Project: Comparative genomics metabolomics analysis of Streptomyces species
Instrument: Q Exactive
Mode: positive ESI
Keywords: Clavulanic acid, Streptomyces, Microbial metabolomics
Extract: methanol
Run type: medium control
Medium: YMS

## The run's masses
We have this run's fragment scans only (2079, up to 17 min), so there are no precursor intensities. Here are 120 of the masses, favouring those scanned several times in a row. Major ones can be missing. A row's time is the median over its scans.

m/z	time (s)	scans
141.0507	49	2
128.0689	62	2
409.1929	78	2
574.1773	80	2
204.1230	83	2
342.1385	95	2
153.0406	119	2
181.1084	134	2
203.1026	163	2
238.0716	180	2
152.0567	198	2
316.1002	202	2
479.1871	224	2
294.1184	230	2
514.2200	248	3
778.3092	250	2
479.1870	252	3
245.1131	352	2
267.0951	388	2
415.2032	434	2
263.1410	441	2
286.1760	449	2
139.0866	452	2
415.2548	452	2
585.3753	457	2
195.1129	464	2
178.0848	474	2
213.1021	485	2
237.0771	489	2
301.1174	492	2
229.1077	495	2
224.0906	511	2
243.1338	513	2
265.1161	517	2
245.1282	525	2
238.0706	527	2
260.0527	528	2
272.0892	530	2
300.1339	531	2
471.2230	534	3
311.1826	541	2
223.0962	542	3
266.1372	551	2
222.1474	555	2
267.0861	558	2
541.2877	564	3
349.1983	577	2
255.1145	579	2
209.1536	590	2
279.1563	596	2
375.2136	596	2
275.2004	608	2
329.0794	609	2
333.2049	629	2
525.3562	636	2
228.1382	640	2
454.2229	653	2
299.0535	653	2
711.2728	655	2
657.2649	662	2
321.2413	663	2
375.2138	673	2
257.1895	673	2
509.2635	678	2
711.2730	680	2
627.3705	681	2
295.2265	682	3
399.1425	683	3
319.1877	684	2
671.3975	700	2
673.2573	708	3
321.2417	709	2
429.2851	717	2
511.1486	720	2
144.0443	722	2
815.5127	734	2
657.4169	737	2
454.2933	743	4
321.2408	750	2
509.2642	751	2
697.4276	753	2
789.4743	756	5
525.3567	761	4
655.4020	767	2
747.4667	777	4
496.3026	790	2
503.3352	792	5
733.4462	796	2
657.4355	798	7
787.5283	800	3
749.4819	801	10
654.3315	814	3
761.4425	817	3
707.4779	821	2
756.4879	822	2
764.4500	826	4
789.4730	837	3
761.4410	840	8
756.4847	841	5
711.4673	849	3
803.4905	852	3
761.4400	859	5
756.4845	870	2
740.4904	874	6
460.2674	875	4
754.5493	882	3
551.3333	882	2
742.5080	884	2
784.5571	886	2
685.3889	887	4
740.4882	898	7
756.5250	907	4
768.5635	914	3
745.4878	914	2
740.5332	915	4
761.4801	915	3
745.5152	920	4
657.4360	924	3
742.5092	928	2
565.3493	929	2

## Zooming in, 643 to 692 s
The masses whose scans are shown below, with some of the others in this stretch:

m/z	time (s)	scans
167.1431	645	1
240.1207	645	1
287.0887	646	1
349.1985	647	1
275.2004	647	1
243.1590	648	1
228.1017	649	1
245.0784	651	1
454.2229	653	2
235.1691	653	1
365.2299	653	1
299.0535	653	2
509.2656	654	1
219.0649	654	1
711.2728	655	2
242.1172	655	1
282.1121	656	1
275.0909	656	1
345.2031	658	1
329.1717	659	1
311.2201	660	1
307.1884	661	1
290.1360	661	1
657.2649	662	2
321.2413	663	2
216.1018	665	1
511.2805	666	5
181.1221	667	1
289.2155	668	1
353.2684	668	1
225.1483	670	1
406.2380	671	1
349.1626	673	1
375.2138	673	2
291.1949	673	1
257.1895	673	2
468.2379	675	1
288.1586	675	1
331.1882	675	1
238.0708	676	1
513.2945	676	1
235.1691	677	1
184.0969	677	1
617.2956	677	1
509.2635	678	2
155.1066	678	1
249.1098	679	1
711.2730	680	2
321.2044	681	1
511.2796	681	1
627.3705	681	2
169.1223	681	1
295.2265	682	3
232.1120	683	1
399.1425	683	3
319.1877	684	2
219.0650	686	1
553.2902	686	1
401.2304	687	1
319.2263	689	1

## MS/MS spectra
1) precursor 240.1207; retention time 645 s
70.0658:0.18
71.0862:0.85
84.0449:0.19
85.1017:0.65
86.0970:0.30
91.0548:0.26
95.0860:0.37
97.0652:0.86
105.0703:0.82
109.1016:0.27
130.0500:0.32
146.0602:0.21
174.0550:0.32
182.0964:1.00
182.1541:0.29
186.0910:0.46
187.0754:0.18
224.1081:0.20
Low-mass fragments fit 130.0500 C5H8NO3+, 109.1016 C8H13+, 97.0652 C6H9O+, 95.0860 C7H11+, 86.0970 C5H12N+, 85.1017 C6H13+, 84.0449 C4H6NO+.

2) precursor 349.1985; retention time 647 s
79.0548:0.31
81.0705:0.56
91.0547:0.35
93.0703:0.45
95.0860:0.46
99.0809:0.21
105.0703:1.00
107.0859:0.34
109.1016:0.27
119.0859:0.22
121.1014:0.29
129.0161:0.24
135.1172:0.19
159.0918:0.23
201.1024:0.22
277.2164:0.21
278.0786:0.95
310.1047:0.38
Low-mass fragments fit 159.0918 C10H11N2+, 135.1172 C10H15+, 121.1014 C9H13+, 119.0859 C9H11+, 109.1016 C8H13+, 107.0859 C8H11+, 105.0703 C8H9+, 99.0809 C6H11O+, 95.0860 C7H11+, 93.0703 C7H9+, 91.0547 C7H7+, 81.0705 C6H9+, 79.0548 C6H7+.

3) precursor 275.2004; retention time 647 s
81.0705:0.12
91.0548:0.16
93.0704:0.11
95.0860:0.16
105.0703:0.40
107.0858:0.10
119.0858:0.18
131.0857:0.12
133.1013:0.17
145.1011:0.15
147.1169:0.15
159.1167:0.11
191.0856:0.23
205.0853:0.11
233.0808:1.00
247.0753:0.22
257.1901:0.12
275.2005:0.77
The ion is C18H27O2+.
Peak formulas, by exact mass:
  275.2005: C18H27O2+ precursor
  257.1901: C18H25O+ (loss of H2O)
  159.1167: C12H15+ (loss of C6H12O2)
  147.1169: C11H15+ (loss of C7H12O2)
  145.1011: C11H13+ (loss of C7H14O2)
  133.1013: C10H13+ (loss of C8H14O2)
  131.0857: C10H11+ (loss of C8H16O2)
  119.0858: C9H11+ (loss of C9H16O2)
  107.0858: C8H11+ (loss of C10H16O2)
  105.0703: C8H9+ (loss of C10H18O2)
  95.0860: C7H11+ (loss of C11H16O2)
  93.0704: C7H9+ (loss of C11H18O2)
  91.0548: C7H7+ (loss of C11H20O2)
  81.0705: C6H9+ (loss of C12H18O2)

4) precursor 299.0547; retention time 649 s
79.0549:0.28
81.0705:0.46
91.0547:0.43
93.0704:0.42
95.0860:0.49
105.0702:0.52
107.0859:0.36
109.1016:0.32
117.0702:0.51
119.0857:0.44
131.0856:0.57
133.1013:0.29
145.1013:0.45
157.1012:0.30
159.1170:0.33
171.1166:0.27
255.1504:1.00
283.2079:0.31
Low-mass fragments fit 131.0856 C10H11+, 117.0702 C9H9+, 105.0702 C8H9+, 95.0860 C7H11+, 93.0704 C7H9+, 91.0547 C7H7+, 81.0705 C6H9+.

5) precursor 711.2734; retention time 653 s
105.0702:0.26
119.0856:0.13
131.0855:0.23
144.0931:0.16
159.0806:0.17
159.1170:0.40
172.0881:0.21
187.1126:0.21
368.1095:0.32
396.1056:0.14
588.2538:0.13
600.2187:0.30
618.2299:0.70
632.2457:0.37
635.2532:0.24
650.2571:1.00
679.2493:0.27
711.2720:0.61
Neutral losses: CH4O to 679.2493. Low-mass fragments fit 159.1170 C12H15+, 131.0855 C10H11+, 119.0856 C9H11+, 105.0702 C8H9+.

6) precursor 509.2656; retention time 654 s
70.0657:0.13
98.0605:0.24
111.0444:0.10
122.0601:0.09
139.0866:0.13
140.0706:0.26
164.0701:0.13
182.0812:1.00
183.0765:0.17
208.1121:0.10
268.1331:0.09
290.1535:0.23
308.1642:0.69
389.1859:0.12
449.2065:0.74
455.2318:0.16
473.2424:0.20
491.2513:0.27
Ion C29H37N2O6+, likely [M+H]+ of C29H36N2O6; structure open. This scan alone may not settle the call.
Peak formulas, by exact mass:
  455.2318: C26H33NO6+•
  449.2065: C26H29N2O5+ (loss of C3H8O)
  389.1859: C24H25N2O3+ (loss of C5H12O3)
  308.1642: C20H22NO2+
  290.1535: C20H20NO+
  268.1331: C17H18NO2+
  208.1121: C15H14N+
  183.0765: C8H11N2O3+
  182.0812: C9H12NO3+
  164.0701: C9H10NO2+
  140.0706: C7H10NO2+
  139.0866: C7H11N2O+
  122.0601: C7H8NO+
  111.0444: C6H7O2+
  98.0605: C5H8NO+
  70.0657: C4H8N+

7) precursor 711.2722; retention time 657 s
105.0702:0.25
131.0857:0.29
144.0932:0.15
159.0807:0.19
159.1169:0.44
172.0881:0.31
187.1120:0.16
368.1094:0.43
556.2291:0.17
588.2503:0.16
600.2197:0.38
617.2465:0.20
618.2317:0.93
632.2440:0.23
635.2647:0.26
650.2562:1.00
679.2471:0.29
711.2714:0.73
Formula candidates: C31H43N4O15+, score 0.09. Neutral losses: CH4O to 679.2471. Low-mass fragments fit 159.1169 C12H15+, 131.0857 C10H11+, 105.0702 C8H9+.

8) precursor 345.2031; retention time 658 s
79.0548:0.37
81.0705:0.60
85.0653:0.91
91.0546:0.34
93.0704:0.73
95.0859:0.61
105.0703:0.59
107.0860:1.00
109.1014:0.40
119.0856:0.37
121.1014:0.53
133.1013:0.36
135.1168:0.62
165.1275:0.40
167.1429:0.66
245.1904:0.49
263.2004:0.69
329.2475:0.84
Best ion formula, uncertain: C19H30NaO4+. This ion alone may not settle the call.
Peak formulas, by exact mass:
  263.2004: C17H27O2+ (loss of C2H3NaO2)
  245.1904: C17H25O+ (loss of C2H5NaO3)
  167.1429: C11H19O+ (loss of C8H11NaO3)
  165.1275: C11H17O+ (loss of C8H13NaO3)
  135.1168: C10H15+
  133.1013: C10H13+
  121.1014: C9H13+
  119.0856: C9H11+
  109.1014: C8H13+
  107.0860: C8H11+
  105.0703: C8H9+
  95.0859: C7H11+
  93.0704: C7H9+
  91.0546: C7H7+
  85.0653: C5H9O+
  81.0705: C6H9+
  79.0548: C6H7+

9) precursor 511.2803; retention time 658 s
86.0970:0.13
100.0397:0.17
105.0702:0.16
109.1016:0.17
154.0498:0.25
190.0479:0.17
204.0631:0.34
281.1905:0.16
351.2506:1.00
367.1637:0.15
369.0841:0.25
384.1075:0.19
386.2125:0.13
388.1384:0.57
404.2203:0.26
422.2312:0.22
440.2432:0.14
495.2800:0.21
The ion is C29H39N2O6+. This scan alone may not settle the call.

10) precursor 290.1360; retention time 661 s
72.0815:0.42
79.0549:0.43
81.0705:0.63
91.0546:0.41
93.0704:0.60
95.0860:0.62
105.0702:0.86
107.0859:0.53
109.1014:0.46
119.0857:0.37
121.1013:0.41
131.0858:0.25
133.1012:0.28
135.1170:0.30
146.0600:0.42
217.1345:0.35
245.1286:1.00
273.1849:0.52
Best ion formula, uncertain: C14H21NNaO4+. This ion alone may not settle the call.
Peak formulas, by exact mass:
  146.0600: C9H8NO+
  135.1170: C10H15+ (loss of C4H6NNaO4)
  133.1012: C10H13+ (loss of C4H8NNaO4)
  131.0858: C10H11+ (loss of C4H10NNaO4)
  121.1013: C9H13+ (loss of C5H8NNaO4)
  119.0857: C9H11+ (loss of C5H10NNaO4)
  109.1014: C8H13+ (loss of C6H8NNaO4)
  107.0859: C8H11+ (loss of C6H10NNaO4)
  105.0702: C8H9+ (loss of C6H12NNaO4)
  95.0860: C7H11+ (loss of C7H10NNaO4)
  93.0704: C7H9+ (loss of C7H12NNaO4)
  91.0546: C7H7+ (loss of C7H14NNaO4)
  81.0705: C6H9+
  79.0549: C6H7+
  72.0815: C4H10N+

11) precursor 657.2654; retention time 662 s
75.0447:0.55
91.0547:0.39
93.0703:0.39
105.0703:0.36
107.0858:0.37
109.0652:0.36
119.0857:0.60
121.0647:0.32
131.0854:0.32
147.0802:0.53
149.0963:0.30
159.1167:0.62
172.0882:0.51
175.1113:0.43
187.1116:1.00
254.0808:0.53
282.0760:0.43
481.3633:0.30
Formula candidates: C33H41N2O12+, score 0.23. Low-mass fragments fit 159.1167 C12H15+, 149.0963 C10H13O+, 147.0802 C10H11O+, 131.0854 C10H11+, 121.0647 C8H9O+, 119.0857 C9H11+, 109.0652 C7H9O+, 107.0858 C8H11+, 105.0703 C8H9+, 93.0703 C7H9+, 91.0547 C7H7+.

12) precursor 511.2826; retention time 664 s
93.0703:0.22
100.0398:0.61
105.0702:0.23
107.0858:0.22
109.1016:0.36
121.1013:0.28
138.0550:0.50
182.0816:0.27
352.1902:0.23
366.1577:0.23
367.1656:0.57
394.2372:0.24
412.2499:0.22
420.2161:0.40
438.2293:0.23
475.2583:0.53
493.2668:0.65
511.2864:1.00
Low-mass fragments fit 138.0550 C7H8NO2+, 121.1013 C9H13+, 109.1016 C8H13+, 107.0858 C8H11+, 105.0702 C8H9+, 100.0398 C4H6NO2+, 93.0703 C7H9+.

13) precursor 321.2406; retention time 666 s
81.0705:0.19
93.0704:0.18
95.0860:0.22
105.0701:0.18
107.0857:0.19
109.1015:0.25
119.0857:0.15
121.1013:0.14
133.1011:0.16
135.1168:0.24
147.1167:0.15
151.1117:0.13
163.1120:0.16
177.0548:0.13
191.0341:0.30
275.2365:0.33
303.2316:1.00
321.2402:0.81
Neutral losses: H2O to 303.2316, CH2O2 to 275.2365. Low-mass fragments fit 151.1117 C10H15O+, 147.1167 C11H15+, 135.1168 C10H15+, 133.1011 C10H13+, 121.1013 C9H13+, 119.0857 C9H11+, 109.1015 C8H13+, 107.0857 C8H11+, 105.0701 C8H9+, 95.0860 C7H11+, 93.0704 C7H9+.

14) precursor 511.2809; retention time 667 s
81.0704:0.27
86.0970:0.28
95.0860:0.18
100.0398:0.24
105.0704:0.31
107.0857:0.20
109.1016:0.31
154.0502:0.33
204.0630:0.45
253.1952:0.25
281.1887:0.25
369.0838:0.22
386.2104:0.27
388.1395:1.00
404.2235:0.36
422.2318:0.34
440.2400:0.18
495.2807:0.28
Ion C29H39N2O6+, likely [M+H]+ of C29H38N2O6; structure open. This scan alone may not settle the call.
Peak formulas, by exact mass:
  422.2318: C26H32NO4+ (loss of C3H7NO2)
  404.2235: C26H30NO3+ (loss of C3H9NO3)
  386.2104: C23H30O5+•
  253.1952: C19H25+
  154.0502: C7H8NO3+
  109.1016: C8H13+
  107.0857: C8H11+
  105.0704: C8H9+
  100.0398: C4H6NO2+
  95.0860: C7H11+
  86.0970: C5H12N+
  81.0704: C6H9+

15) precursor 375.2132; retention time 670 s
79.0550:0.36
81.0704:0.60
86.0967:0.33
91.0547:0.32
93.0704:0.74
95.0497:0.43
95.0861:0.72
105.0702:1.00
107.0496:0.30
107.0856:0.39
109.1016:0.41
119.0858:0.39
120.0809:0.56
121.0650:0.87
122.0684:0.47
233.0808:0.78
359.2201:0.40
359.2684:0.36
Low-mass fragments fit 121.0650 C8H9O+, 120.0809 C8H10N+, 119.0858 C9H11+, 109.1016 C8H13+, 107.0856 C8H11+, 107.0496 C7H7O+, 105.0702 C8H9+, 95.0861 C7H11+, 95.0497 C6H7O+, 93.0704 C7H9+, 91.0547 C7H7+, 86.0967 C5H12N+, 81.0704 C6H9+.

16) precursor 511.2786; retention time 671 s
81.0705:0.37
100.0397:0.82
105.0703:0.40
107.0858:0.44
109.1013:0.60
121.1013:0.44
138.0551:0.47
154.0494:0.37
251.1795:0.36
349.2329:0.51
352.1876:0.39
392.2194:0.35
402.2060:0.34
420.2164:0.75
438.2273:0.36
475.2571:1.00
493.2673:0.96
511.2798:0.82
Ion C29H39N2O6+, likely [M+H]+ of C29H38N2O6; structure open.
Peak formulas, by exact mass:
  511.2798: C29H39N2O6+ precursor
  438.2273: C26H32NO5+ (loss of C3H7NO)
  420.2164: C26H30NO4+ (loss of C3H9NO2)
  402.2060: C26H28NO3+
  392.2194: C22H32O6+•
  352.1876: C19H28O6+•
  251.1795: C19H23+
  154.0494: C7H8NO3+
  138.0551: C7H8NO2+
  121.1013: C9H13+
  109.1013: C8H13+
  107.0858: C8H11+
  105.0703: C8H9+
  100.0397: C4H6NO2+
  81.0705: C6H9+

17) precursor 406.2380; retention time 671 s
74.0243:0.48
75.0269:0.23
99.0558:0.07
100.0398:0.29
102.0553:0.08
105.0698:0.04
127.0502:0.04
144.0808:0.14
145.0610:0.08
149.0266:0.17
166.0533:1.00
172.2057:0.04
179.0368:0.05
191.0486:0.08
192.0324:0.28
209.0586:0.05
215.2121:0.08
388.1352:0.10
Low-mass fragments fit 145.0610 C5H9N2O3+, 144.0808 C10H10N+, 102.0553 C4H8NO2+, 100.0398 C4H6NO2+, 99.0558 C4H7N2O+.

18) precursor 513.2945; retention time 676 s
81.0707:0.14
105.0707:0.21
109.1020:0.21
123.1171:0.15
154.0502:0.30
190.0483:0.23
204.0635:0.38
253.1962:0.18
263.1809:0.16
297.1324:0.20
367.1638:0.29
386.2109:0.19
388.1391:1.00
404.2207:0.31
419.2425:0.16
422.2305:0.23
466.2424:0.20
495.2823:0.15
Low-mass fragments fit 154.0502 C7H8NO3+, 123.1171 C9H15+.

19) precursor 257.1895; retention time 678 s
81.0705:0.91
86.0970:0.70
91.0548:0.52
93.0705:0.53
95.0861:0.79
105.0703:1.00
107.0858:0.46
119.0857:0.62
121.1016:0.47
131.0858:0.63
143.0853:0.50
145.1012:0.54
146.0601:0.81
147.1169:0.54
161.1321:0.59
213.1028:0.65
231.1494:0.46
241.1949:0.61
Low-mass fragments fit 147.1169 C11H15+, 145.1012 C11H13+, 143.0853 C11H11+, 131.0858 C10H11+, 121.1016 C9H13+, 119.0857 C9H11+, 107.0858 C8H11+, 105.0703 C8H9+, 95.0861 C7H11+, 93.0705 C7H9+, 91.0548 C7H7+, 81.0705 C6H9+.

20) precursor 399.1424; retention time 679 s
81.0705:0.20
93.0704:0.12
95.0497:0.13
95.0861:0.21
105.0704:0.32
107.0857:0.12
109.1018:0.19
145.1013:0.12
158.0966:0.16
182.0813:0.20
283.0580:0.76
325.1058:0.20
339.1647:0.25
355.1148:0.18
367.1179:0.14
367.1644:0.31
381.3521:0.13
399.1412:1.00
Neutral losses: CH4O to 367.1179. Low-mass fragments fit 158.0966 C11H12N+, 145.1013 C11H13+, 109.1018 C8H13+, 107.0857 C8H11+, 105.0704 C8H9+, 95.0861 C7H11+, 95.0497 C6H7O+, 93.0704 C7H9+.

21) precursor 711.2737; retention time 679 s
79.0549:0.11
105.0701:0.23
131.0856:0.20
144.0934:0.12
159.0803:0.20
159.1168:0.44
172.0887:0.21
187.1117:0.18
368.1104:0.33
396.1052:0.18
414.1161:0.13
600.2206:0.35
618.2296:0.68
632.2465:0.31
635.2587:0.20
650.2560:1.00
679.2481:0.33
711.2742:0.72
Neutral losses: CH4O to 679.2481. Low-mass fragments fit 159.1168 C12H15+, 159.0803 C11H11O+, 131.0856 C10H11+, 105.0701 C8H9+.

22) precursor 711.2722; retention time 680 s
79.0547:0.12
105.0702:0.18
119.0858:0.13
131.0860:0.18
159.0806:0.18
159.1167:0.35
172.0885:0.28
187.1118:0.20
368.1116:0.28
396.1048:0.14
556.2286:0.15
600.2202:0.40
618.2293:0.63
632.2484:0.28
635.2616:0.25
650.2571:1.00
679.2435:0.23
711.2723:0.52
Low-mass fragments fit 159.1167 C12H15+, 131.0860 C10H11+, 119.0858 C9H11+, 105.0702 C8H9+, 79.0547 C6H7+.

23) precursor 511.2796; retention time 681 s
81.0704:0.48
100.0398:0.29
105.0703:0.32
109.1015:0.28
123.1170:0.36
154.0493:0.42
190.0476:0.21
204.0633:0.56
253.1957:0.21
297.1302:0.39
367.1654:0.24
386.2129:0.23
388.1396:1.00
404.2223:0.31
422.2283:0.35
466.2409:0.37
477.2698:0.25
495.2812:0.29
Ion C29H39N2O6+, likely [M+H]+ of C29H38N2O6; structure open. This scan alone may not settle the call.
Peak formulas, by exact mass:
  404.2223: C26H30NO3+ (loss of C3H9NO3)
  386.2129: C26H28NO2+
  367.1654: C21H23N2O4+ (loss of C8H16O2)
  253.1957: C19H25+
  154.0493: C7H8NO3+
  123.1170: C9H15+
  109.1015: C8H13+
  105.0703: C8H9+
  100.0398: C4H6NO2+
  81.0704: C6H9+

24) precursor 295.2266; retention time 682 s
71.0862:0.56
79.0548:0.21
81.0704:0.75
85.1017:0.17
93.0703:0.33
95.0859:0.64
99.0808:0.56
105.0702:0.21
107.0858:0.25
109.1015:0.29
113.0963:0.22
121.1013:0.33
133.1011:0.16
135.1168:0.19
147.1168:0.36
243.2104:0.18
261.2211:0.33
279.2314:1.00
The ion is C18H31O3+.
Peak formulas, by exact mass:
  147.1168: C11H15+ (loss of C7H16O3)
  135.1168: C10H15+ (loss of C8H16O3)
  133.1011: C10H13+ (loss of C8H18O3)
  121.1013: C9H13+ (loss of C9H18O3)
  113.0963: C7H13O+ (loss of C11H18O2)
  109.1015: C8H13+ (loss of C10H18O3)
  107.0858: C8H11+ (loss of C10H20O3)
  105.0702: C8H9+ (loss of C10H22O3)
  99.0808: C6H11O+ (loss of C12H20O2)
  95.0859: C7H11+
  93.0703: C7H9+
  85.1017: C6H13+
  81.0704: C6H9+
  79.0548: C6H7+
  71.0862: C5H11+

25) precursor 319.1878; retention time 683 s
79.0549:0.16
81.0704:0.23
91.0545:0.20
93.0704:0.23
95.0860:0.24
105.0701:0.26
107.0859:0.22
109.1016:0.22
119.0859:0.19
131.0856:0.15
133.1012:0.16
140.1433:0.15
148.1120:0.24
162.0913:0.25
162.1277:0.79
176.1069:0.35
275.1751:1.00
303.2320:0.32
Low-mass fragments fit 162.1277 C11H16N+, 148.1120 C10H14N+, 140.1433 C9H18N+, 133.1012 C10H13+, 119.0859 C9H11+, 109.1016 C8H13+, 107.0859 C8H11+, 105.0701 C8H9+, 95.0860 C7H11+, 93.0704 C7H9+, 91.0545 C7H7+, 81.0704 C6H9+.

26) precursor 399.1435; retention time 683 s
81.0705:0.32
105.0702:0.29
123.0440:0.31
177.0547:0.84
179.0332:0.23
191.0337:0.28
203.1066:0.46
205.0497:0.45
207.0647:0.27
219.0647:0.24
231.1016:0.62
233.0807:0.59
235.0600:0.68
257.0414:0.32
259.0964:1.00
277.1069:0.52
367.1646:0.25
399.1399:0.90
Low-mass fragments fit 123.0440 C7H7O2+, 105.0702 C8H9+, 81.0705 C6H9+.

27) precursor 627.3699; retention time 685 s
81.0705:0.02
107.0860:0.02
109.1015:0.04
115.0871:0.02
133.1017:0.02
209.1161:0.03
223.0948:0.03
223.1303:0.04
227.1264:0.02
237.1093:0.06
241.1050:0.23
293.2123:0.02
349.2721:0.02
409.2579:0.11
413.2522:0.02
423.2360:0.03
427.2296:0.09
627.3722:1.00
Low-mass fragments fit 133.1017 C10H13+, 115.0871 C5H11N2O+, 109.1015 C8H13+, 107.0860 C8H11+, 81.0705 C6H9+.

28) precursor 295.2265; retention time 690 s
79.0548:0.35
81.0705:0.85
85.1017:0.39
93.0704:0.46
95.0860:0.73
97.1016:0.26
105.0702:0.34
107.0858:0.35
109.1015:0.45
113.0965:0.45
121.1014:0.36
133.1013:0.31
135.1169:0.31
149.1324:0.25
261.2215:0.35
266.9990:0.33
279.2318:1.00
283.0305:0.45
The ion is C18H31O3+.
Peak formulas, by exact mass:
  149.1324: C11H17+ (loss of C7H14O3)
  135.1169: C10H15+ (loss of C8H16O3)
  133.1013: C10H13+ (loss of C8H18O3)
  121.1014: C9H13+ (loss of C9H18O3)
  113.0965: C7H13O+ (loss of C11H18O2)
  109.1015: C8H13+ (loss of C10H18O3)
  107.0858: C8H11+ (loss of C10H20O3)
  105.0702: C8H9+ (loss of C10H22O3)
  97.1016: C7H13+ (loss of C11H18O3)
  95.0860: C7H11+
  93.0704: C7H9+
  85.1017: C6H13+
  81.0705: C6H9+
  79.0548: C6H7+

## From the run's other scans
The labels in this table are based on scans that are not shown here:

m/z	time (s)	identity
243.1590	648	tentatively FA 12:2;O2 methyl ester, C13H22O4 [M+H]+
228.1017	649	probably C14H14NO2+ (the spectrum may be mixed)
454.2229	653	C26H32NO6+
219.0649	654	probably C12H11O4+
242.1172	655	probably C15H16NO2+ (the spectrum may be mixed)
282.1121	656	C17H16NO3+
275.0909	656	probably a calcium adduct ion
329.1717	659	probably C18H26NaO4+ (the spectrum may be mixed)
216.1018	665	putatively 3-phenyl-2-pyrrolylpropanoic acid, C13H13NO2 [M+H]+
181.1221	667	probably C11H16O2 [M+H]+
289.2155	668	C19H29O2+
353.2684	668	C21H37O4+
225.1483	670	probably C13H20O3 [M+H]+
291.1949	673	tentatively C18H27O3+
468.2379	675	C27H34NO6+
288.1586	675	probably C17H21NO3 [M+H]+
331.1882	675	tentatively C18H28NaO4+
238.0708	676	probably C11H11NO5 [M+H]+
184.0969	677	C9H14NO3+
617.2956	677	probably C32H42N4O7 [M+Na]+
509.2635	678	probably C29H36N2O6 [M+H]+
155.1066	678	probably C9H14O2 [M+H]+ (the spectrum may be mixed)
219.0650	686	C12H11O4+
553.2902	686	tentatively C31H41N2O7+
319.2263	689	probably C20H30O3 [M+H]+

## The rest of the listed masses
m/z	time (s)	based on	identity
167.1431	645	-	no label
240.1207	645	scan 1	no label
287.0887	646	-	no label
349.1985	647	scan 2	no label
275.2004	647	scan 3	C18H27O2+
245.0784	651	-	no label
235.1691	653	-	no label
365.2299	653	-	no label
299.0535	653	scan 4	no label
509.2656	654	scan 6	probably C29H36N2O6 [M+H]+
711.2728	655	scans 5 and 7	no label
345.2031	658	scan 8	tentatively C19H30NaO4+
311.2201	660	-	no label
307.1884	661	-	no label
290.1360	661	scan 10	tentatively C14H21NNaO4+
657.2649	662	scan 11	no label
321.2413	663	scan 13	no label
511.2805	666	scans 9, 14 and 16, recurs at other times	probably C29H38N2O6 [M+H]+ (perhaps background, or a peak's tail)
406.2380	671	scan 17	no label
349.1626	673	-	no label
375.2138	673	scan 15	no label
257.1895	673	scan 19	no label
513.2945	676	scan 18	no label
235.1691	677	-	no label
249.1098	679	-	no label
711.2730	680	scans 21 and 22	no label
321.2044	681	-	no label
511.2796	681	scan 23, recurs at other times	probably C29H38N2O6 [M+H]+ (perhaps background, or a peak's tail)
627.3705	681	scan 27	no label
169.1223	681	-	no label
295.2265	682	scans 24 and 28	C18H31O3+
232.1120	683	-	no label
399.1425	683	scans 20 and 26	no label
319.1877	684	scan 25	no label
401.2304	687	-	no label